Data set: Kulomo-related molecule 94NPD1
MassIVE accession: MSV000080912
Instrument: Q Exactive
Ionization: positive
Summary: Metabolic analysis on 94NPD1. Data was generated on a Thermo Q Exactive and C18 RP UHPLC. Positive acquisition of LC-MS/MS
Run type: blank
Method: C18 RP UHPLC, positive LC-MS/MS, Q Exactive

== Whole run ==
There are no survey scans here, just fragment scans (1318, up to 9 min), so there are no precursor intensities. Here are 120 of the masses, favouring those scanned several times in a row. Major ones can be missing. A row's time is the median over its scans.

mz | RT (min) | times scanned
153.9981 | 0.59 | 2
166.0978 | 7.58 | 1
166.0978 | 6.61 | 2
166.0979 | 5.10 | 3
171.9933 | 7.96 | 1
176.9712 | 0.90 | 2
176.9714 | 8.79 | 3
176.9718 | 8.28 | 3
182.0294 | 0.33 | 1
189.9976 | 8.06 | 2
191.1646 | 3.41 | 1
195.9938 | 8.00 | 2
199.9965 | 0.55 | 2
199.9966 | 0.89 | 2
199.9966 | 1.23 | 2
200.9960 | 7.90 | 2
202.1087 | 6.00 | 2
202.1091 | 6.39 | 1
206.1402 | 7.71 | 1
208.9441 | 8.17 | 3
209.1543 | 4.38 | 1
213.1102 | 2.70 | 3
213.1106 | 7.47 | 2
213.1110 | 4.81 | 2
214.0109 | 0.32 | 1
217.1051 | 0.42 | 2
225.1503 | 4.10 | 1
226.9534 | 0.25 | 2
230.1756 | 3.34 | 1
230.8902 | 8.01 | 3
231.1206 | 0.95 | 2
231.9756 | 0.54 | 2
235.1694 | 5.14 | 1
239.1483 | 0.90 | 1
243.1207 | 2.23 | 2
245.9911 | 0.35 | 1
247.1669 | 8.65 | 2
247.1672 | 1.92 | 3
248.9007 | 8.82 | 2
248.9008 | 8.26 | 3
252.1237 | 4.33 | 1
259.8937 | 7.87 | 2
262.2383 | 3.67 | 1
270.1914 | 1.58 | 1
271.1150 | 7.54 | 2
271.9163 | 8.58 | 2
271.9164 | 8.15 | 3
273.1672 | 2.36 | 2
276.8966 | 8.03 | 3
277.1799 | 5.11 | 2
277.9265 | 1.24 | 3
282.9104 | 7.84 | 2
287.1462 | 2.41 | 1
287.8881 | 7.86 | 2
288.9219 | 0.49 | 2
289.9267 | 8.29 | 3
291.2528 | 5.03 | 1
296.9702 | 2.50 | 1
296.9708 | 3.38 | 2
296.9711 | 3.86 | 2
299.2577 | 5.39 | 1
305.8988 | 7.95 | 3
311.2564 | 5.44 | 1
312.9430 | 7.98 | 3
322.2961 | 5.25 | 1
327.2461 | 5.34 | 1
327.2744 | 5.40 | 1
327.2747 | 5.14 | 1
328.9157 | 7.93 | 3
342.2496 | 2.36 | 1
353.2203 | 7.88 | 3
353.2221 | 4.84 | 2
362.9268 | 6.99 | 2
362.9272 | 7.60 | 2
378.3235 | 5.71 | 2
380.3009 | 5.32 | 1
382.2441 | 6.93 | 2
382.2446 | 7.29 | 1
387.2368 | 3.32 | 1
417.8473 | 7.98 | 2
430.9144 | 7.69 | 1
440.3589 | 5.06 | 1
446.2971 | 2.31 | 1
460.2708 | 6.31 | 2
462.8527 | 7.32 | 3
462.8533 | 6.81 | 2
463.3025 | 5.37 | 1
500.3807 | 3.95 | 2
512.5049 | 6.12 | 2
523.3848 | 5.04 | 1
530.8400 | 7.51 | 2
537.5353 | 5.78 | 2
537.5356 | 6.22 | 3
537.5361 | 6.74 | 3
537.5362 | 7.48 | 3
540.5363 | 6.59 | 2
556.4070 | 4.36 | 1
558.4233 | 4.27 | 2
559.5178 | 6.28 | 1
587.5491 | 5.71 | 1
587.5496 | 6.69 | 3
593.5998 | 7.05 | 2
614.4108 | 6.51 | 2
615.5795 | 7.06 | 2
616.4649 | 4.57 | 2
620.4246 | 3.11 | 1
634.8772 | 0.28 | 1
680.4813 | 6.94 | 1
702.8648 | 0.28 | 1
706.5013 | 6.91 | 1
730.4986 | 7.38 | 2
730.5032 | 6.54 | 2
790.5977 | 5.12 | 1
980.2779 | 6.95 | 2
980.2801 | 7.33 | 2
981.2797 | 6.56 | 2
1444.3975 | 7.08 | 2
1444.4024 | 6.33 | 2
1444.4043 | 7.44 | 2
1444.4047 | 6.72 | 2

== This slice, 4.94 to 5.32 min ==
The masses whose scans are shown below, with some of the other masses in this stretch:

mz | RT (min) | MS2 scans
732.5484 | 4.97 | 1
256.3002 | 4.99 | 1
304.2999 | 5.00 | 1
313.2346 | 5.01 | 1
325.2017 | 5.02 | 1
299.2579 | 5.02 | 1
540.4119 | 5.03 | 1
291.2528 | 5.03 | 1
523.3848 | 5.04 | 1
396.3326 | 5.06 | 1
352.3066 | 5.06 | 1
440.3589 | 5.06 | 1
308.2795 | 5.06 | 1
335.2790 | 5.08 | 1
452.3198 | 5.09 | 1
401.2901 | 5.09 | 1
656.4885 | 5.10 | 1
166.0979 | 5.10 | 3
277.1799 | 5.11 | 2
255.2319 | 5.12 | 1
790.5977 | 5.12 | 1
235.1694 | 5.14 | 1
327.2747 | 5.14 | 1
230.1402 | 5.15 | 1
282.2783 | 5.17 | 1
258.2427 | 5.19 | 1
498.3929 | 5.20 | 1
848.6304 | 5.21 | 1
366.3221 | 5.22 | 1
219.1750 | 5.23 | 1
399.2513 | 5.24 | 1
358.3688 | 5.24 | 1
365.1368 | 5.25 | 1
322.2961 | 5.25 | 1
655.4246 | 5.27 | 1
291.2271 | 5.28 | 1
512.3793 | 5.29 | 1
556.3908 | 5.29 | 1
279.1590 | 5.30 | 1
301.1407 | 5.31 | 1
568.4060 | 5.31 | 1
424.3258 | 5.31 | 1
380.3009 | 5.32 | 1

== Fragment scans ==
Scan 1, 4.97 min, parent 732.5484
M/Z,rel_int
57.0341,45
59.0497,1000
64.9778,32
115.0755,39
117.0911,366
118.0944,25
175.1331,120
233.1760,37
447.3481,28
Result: [M+NH4]+ of C36H74O13: PPG (12), CC(O)COC(C)COC(C)COC(C)COC(C)COC(C)COC(C)COC(C)COC(C)COC(C)COC(C)COC(C)CO.
Peak assignments:
m/z 57.0341 C3H5O+
m/z 59.0497 C3H7O+
m/z 117.0911 C6H13O2+
m/z 175.1331 C9H19O3+
Candidates for C36H74O13 [M+NH4]+, with the chance of each:
PPG (12), CC(O)COC(C)COC(C)COC(C)COC(C)COC(C)COC(C)COC(C)COC(C)COC(C)COC(C)COC(C)CO, p=95%
something else, p=5%

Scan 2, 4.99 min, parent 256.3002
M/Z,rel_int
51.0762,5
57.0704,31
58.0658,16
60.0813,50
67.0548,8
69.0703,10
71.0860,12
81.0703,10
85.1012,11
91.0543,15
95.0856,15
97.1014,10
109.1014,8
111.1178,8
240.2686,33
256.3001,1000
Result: Composition C17H38N+; not identified further.
Peak assignments:
m/z 57.0704 C4H9+
m/z 58.0658 C3H8N+
m/z 60.0813 C3H10N+
m/z 69.0703 C5H9+
m/z 71.0860 C5H11+
m/z 85.1012 C6H13+
m/z 97.1014 C7H13+
m/z 111.1178 C8H15+
m/z 240.2686 C16H34N+
m/z 256.3001 C17H38N+ precursor

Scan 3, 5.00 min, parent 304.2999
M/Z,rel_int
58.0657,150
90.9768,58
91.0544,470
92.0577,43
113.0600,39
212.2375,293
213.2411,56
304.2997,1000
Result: Benzododecinium, CCCCCCCCCCCC[N+](C)(C)Cc1ccccc1 or a close isomer (C21H38N, [M]+).
Peak assignments:
m/z 58.0657 C3H8N+
m/z 91.0544 C7H7+
m/z 212.2375 C14H30N+
m/z 304.2997 C21H38N+ precursor

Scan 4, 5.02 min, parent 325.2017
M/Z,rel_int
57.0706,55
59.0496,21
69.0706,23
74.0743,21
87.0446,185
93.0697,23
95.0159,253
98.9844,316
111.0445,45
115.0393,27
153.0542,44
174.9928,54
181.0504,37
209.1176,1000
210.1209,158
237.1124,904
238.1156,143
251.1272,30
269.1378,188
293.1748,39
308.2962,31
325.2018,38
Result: Tentative composition C18H29O5+. This spectrum alone may not be enough to confirm it.
Peak assignments:
m/z 57.0706 C4H9+
m/z 87.0446 C4H7O2+
m/z 111.0445 C6H7O2+
m/z 153.0542 C8H9O3+
m/z 209.1176 C12H17O3+
m/z 237.1124 C13H17O4+
m/z 269.1378 C14H21O5+
m/z 325.2018 C18H29O5+ precursor

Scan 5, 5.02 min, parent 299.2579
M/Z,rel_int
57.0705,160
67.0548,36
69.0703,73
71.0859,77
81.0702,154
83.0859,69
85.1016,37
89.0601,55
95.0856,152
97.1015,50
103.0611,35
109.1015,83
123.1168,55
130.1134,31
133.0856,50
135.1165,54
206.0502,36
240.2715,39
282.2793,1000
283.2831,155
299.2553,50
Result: Composition C18H35O3+; not identified further. A better scan would help confirm this. Much of the strong signal is not assigned to this ion.

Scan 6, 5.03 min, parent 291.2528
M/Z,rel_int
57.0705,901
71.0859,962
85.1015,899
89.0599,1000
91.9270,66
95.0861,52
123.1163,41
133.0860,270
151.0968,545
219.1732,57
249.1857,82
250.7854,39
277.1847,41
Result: Likely 2-[2-(2-decoxyethoxy)ethoxy]ethanol, CCCCCCCCCCOCCOCCOCCO or a close isomer (C16H34O4, [M+H]+).
Peak assignments:
m/z 57.0705 C4H9+
m/z 71.0859 C5H11+
m/z 85.1015 C6H13+
m/z 95.0861 C7H11+
m/z 123.1163 C9H15+
m/z 151.0968 C6H15O4+

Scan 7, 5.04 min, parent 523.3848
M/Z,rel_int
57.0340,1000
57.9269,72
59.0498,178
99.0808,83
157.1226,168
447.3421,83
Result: Composition C27H55O9+; not identified further. This ion alone may not settle the call.
Peak assignments:
m/z 57.0340 C3H5O+
m/z 59.0498 C3H7O+
m/z 99.0808 C6H11O+
m/z 157.1226 C9H17O2+

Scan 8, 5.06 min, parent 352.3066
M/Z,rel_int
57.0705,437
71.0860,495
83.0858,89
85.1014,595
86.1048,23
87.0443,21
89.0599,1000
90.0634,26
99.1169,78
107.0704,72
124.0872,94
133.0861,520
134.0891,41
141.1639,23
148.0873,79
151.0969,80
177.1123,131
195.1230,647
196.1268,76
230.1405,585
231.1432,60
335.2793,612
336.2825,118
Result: Ion C18H42NO5+, likely [M+NH4]+ of C18H38O5; structure open.
Peak assignments:
m/z 57.0705 C4H9+
m/z 71.0860 C5H11+
m/z 83.0858 C6H11+
m/z 85.1014 C6H13+
m/z 99.1169 C7H15+
m/z 107.0704 C4H11O3+
m/z 151.0969 C6H15O4+
m/z 195.1230 C8H19O5+
m/z 335.2793 C18H39O5+
Candidates for C18H38O5 [M+NH4]+, with the chance of each:
2-[2-[2-(2-decoxyethoxy)ethoxy]ethoxy]ethanol, CCCCCCCCCCOCCOCCOCCOCCO, p=37%
2-[2-[2-[2-(8-methylnonoxy)ethoxy]ethoxy]ethoxy]ethanol, CC(C)CCCCCCCOCCOCCOCCOCCO, p=5%
something else, p=58%

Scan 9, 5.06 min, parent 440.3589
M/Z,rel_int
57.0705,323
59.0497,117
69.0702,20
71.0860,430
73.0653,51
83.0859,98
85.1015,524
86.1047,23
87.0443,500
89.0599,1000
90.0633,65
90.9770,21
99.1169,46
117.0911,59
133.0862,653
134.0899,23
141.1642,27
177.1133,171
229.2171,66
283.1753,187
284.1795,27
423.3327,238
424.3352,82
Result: Ion C22H50NO7+, likely [M+NH4]+ of C22H46O7; structure open. Class: Organooxygen compounds.
Peak assignments:
m/z 57.0705 C4H9+
m/z 59.0497 C3H7O+
m/z 71.0860 C5H11+
m/z 73.0653 C4H9O+
m/z 83.0859 C6H11+
m/z 85.1015 C6H13+
m/z 87.0443 C4H7O2+
m/z 89.0599 C4H9O2+
m/z 99.1169 C7H15+
m/z 117.0911 C6H13O2+
m/z 133.0862 C6H13O3+
m/z 177.1133 C8H17O4+
m/z 229.2171 C14H29O2+
m/z 283.1753 C12H27O7+
m/z 423.3327 C22H47O7+
Candidates for C22H46O7 [M+NH4]+, with the chance of each:
CCCCCCCCCCOCCOCCOCCOCCOCCOCCO, p=44%
CC(C)CCCCCCCOCCOCCOCCOCCOCCOCCO, p=7%
something else, p=49%

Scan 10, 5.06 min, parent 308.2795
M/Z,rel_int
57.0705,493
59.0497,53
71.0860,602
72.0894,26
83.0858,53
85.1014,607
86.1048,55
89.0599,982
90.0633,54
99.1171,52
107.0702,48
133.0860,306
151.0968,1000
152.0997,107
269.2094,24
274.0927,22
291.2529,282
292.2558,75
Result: Elutes with scan 6, and together they fit one molecule, C16H34O4, as [M+H]+ there and [M+NH4]+ here. The ion is then C16H38NO4+.
Peak assignments:
m/z 57.0705 C4H9+
m/z 59.0497 C3H7O+
m/z 71.0860 C5H11+
m/z 83.0858 C6H11+
m/z 85.1014 C6H13+
m/z 99.1171 C7H15+
m/z 107.0702 C4H11O3+
m/z 151.0968 C6H15O4+
m/z 291.2529 C16H35O4+
Candidates for C16H34O4 [M+NH4]+, with the chance of each:
2-[2-(2-decoxyethoxy)ethoxy]ethanol, CCCCCCCCCCOCCOCCOCCO, p=49%
2-[2-[2-(8-methylnonoxy)ethoxy]ethoxy]ethanol, CC(C)CCCCCCCOCCOCCOCCO, p=14%
2-[2-[2-(3-methylnonoxy)ethoxy]ethoxy]ethanol, CCCCCCC(C)CCOCCOCCOCCO, p=6%
2-[2-[2-(7-methylnonoxy)ethoxy]ethoxy]ethanol, CCC(C)CCCCCCOCCOCCOCCO, p=4%
something else, p=27%

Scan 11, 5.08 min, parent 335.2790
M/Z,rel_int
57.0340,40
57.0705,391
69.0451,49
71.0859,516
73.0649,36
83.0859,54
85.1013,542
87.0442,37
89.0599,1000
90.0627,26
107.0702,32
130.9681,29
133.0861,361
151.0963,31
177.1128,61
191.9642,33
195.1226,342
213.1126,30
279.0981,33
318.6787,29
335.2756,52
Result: Elutes with scan 8, and together they fit one molecule, C18H38O5, as [M+NH4]+ there and [M+H]+ here. [M+H]+ of C18H38O5; a weak lead is 2-[2-[2-(2-decoxyethoxy)ethoxy]ethoxy]ethanol, CCCCCCCCCCOCCOCCOCCOCCO or something close to it.
Peak assignments:
m/z 57.0340 C3H5O+
m/z 57.0705 C4H9+
m/z 71.0859 C5H11+
m/z 83.0859 C6H11+
m/z 85.1013 C6H13+
m/z 195.1226 C8H19O5+

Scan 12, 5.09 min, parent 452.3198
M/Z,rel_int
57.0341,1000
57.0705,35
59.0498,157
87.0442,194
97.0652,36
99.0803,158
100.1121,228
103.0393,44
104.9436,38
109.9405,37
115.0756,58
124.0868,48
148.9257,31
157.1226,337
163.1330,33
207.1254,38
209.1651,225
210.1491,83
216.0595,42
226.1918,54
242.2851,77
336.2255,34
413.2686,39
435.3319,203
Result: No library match. Formula: undetermined. By mass alone: 100.1121 C6H14N+, 87.0442 C4H7O2+, 59.0498 C3H7O+, 57.0341 C3H5O+.

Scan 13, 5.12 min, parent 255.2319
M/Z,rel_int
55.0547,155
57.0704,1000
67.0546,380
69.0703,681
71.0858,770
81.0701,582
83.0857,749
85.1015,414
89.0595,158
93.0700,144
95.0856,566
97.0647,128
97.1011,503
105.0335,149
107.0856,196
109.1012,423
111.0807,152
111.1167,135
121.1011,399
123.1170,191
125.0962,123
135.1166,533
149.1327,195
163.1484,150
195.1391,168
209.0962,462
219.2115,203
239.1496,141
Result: Composition C16H31O2+; not identified further. Class: Fatty Acyls.
Peak assignments:
m/z 55.0547 C4H7+
m/z 57.0704 C4H9+
m/z 67.0546 C5H7+
m/z 69.0703 C5H9+
m/z 71.0858 C5H11+
m/z 81.0701 C6H9+
m/z 83.0857 C6H11+
m/z 85.1015 C6H13+
m/z 93.0700 C7H9+
m/z 95.0856 C7H11+
m/z 97.0647 C6H9O+
m/z 97.1011 C7H13+
m/z 107.0856 C8H11+
m/z 109.1012 C8H13+
m/z 111.0807 C7H11O+
m/z 111.1167 C8H15+
m/z 121.1011 C9H13+
m/z 123.1170 C9H15+
m/z 125.0962 C8H13O+
m/z 135.1166 C10H15+
m/z 219.2115 C16H27+

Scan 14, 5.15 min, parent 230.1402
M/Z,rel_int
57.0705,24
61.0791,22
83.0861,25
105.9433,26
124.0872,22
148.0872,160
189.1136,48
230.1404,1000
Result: Tentative composition C12H16N5+. This spectrum alone may not be enough to confirm it.
Peak assignments:
m/z 57.0705 C4H9+
m/z 83.0861 C6H11+
m/z 124.0872 C6H10N3+
m/z 148.0872 C8H10N3+
m/z 189.1136 C10H13N4+
m/z 230.1404 C12H16N5+ precursor

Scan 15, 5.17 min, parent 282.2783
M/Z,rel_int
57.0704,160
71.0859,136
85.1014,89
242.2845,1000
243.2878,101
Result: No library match. Tentative formulas, best first: C18H36NO+, score 0.51. Under C18H36NO+: fragments: 85.1014 C6H13+, 71.0859 C5H11+, 57.0704 C4H9+.

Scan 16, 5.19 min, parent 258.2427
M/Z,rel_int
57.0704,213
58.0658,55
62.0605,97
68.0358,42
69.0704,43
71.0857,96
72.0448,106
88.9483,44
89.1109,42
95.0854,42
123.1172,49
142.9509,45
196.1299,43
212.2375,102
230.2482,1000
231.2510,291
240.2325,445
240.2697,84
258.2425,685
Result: Ion C15H32NO2+, likely [M+H]+ of C15H31NO2; structure open.
Peak assignments:
m/z 57.0704 C4H9+
m/z 58.0658 C3H8N+
m/z 62.0605 C2H8NO+
m/z 69.0704 C5H9+
m/z 71.0857 C5H11+
m/z 72.0448 C3H6NO+
m/z 95.0854 C7H11+
m/z 123.1172 C9H15+
m/z 212.2375 C14H30N+
m/z 230.2482 C14H32NO+
m/z 240.2325 C15H30NO+
m/z 258.2425 C15H32NO2+ precursor
Candidates for C15H31NO2 [M+H]+, with the chance of each:
CCCCCCCCCCCCN(C=O)CCO (in silico), p=20%
something else, p=80%

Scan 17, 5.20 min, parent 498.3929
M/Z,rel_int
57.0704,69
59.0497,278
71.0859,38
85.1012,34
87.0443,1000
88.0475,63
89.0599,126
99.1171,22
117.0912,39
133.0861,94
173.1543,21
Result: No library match. Tentative formulas, best first: C32H52NO3+, score 0.36; C25H57NO6P+, score 0.08. By mass alone: 89.0599 C4H9O2+, 87.0443 C4H7O2+, 59.0497 C3H7O+, 57.0704 C4H9+.

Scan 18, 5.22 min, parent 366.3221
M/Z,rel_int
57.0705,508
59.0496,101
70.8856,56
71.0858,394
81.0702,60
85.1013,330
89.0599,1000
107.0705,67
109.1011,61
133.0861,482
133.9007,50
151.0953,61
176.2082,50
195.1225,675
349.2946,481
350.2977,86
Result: Ion C19H44NO5+, likely [M+NH4]+ of C19H40O5; structure open.
Peak assignments:
m/z 57.0705 C4H9+
m/z 59.0496 C3H7O+
m/z 71.0858 C5H11+
m/z 81.0702 C6H9+
m/z 85.1013 C6H13+
m/z 107.0705 C4H11O3+
m/z 109.1011 C8H13+
m/z 195.1225 C8H19O5+
m/z 349.2946 C19H41O5+
Candidates for C19H40O5 [M+NH4]+, with the chance of each:
2-[2-[2-(2-undecoxyethoxy)ethoxy]ethoxy]ethanol, CCCCCCCCCCCOCCOCCOCCOCCO, p=50%
2-[2-[2-[2-(9-methyldecoxy)ethoxy]ethoxy]ethoxy]ethanol, CC(C)CCCCCCCCOCCOCCOCCOCCO, p=4%
something else, p=46%

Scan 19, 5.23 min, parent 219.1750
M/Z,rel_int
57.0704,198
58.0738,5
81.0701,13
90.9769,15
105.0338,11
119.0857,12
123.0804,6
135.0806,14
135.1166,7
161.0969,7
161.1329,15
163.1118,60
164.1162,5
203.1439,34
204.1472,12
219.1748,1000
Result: Ion C15H23O+, likely [M+H]+ of C15H22O; structure open.
Peak assignments:
m/z 57.0704 C4H9+
m/z 81.0701 C6H9+
m/z 105.0338 C7H5O+
m/z 119.0857 C9H11+
m/z 135.0806 C9H11O+
m/z 161.1329 C12H17+
m/z 163.1118 C11H15O+
m/z 203.1439 C14H19O+
m/z 219.1748 C15H23O+ precursor
Candidates, with the chance of each:
3,5-Di-tert-butylbenzaldehyde, CC(C)(C)c1cc(C=O)cc(C(C)(C)C)c1 as [M+H]+, p=37%
3,5-Di-tert-butyl-4-hydroxybenzyl alcohol, CC(C)(C)c1cc(CO)cc(C(C)(C)C)c1O as [M+H-H2O]+, p=5%
something else, p=58%

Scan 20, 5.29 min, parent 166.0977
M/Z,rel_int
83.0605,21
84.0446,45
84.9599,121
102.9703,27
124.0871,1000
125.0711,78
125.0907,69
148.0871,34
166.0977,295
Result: Ion C8H12N3O+, likely [M+H]+ of C8H11N3O; structure open.
Peak assignments:
m/z 84.0446 C4H6NO+
m/z 124.0871 C6H10N3+
m/z 125.0711 C6H9N2O+
m/z 166.0977 C8H12N3O+ precursor
Candidates for C8H11N3O [M+H]+, with the chance of each:
N-(4,6-dimethylpyrimidin-2-yl)acetamide, CC(=O)Nc1nc(C)cc(C)n1, p=5%
N-(2,5-dimethylpyrimidin-4-yl)acetamide, CC(=O)Nc1nc(C)ncc1C (in silico), p=5%
something else, p=90%

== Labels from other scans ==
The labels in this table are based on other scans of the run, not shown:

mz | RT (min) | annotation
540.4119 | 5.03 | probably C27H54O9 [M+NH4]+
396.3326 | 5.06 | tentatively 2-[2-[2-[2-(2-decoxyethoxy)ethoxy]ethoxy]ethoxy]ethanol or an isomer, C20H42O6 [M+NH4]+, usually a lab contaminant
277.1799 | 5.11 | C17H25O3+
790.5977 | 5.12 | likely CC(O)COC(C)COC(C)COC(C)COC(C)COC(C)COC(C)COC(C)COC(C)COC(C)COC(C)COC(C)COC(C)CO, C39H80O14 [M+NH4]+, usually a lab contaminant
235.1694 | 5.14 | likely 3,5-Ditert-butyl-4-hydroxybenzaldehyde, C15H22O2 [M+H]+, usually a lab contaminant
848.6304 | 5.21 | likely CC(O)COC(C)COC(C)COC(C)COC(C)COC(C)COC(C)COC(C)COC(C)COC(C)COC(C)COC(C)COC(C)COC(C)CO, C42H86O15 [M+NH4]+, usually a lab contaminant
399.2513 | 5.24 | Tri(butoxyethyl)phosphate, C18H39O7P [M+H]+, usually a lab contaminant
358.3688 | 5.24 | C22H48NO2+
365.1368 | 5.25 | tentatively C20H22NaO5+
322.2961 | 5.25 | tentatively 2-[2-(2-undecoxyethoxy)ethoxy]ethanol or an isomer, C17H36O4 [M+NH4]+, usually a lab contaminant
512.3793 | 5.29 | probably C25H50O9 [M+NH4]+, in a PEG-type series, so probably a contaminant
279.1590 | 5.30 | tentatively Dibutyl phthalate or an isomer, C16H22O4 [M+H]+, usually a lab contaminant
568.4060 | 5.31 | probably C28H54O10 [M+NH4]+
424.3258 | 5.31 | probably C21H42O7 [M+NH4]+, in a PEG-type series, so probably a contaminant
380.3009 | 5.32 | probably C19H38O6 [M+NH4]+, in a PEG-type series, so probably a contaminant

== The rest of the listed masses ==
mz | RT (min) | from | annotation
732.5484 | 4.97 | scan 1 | PPG (12), C36H74O13 [M+NH4]+, usually a lab contaminant
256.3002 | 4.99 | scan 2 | C17H38N+
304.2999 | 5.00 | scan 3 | Benzododecinium or an isomer, C21H38N [M]+, usually a lab contaminant
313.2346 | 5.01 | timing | probably [M+Na]+ of the molecule that gives 291.2528 (likely 2-[2-(2-decoxyethoxy)ethoxy]ethanol or an isomer), usually a lab contaminant
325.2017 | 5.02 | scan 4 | tentatively C18H29O5+
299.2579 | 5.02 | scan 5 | probably C18H35O3+ (the spectrum may be mixed)
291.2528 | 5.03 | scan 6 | likely 2-[2-(2-decoxyethoxy)ethoxy]ethanol or an isomer, C16H34O4 [M+H]+, usually a lab contaminant
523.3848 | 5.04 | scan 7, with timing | probably [M+H]+ of the molecule that gives 540.4119 (C27H54O9)
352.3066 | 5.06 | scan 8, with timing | probably [M+NH4]+ of the molecule that gives 335.2790 (C18H38O5), usually a lab contaminant
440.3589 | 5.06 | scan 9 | probably C22H46O7 [M+NH4]+, in a PEG-type series, so probably a contaminant
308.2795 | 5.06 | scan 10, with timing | probably [M+NH4]+ of the molecule that gives 291.2528 (likely 2-[2-(2-decoxyethoxy)ethoxy]ethanol or an isomer), usually a lab contaminant
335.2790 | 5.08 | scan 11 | tentatively 2-[2-[2-(2-decoxyethoxy)ethoxy]ethoxy]ethanol or an isomer, C18H38O5 [M+H]+, usually a lab contaminant
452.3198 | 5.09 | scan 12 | unknown
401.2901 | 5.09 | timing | probably [M+Na]+ of the molecule that gives 396.3326 (C20H42O6), usually a lab contaminant
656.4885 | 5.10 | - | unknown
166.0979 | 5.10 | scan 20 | probably C8H11N3O [M+H]+
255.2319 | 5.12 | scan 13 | C16H31O2+
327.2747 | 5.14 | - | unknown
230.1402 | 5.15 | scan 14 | tentatively C12H16N5+
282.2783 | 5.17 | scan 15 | unknown
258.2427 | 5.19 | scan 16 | probably C15H31NO2 [M+H]+
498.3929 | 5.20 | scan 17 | unknown
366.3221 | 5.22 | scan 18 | probably C19H40O5 [M+NH4]+
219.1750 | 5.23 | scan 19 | probably C15H22O [M+H]+
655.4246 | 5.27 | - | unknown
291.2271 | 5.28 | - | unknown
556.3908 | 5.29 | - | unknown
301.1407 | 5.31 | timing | probably [M+Na]+ of the molecule that gives 279.1590 (tentatively Dibutyl phthalate or an isomer), usually a lab contaminant

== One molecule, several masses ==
- At 5.03 min, 2 masses probably come from one molecule, C27H54O9: 540.4119 [M+NH4]+ and 523.3848 [M+H]+.
- At 5.03 min, 3 masses probably come from one molecule, likely 2-[2-(2-decoxyethoxy)ethoxy]ethanol or an isomer (C16H34O4), usually a lab contaminant: 291.2528 [M+H]+, 313.2346 [M+Na]+ and 308.2795 [M+NH4]+.
- At 5.06 min, 2 masses probably come from one molecule, tentatively 2-[2-[2-[2-(2-decoxyethoxy)ethoxy]ethoxy]ethoxy]ethanol or an isomer (C20H42O6), usually a lab contaminant: 396.3326 [M+NH4]+ and 401.2901 [M+Na]+.
- At 5.08 min, 2 masses probably come from one molecule, tentatively 2-[2-[2-(2-decoxyethoxy)ethoxy]ethoxy]ethanol or an isomer (C18H38O5), usually a lab contaminant: 335.2790 [M+H]+ and 352.3066 [M+NH4]+.
- At 5.30 min, 2 masses probably come from one molecule, tentatively Dibutyl phthalate or an isomer (C16H22O4), usually a lab contaminant: 279.1590 [M+H]+ and 301.1407 [M+Na]+.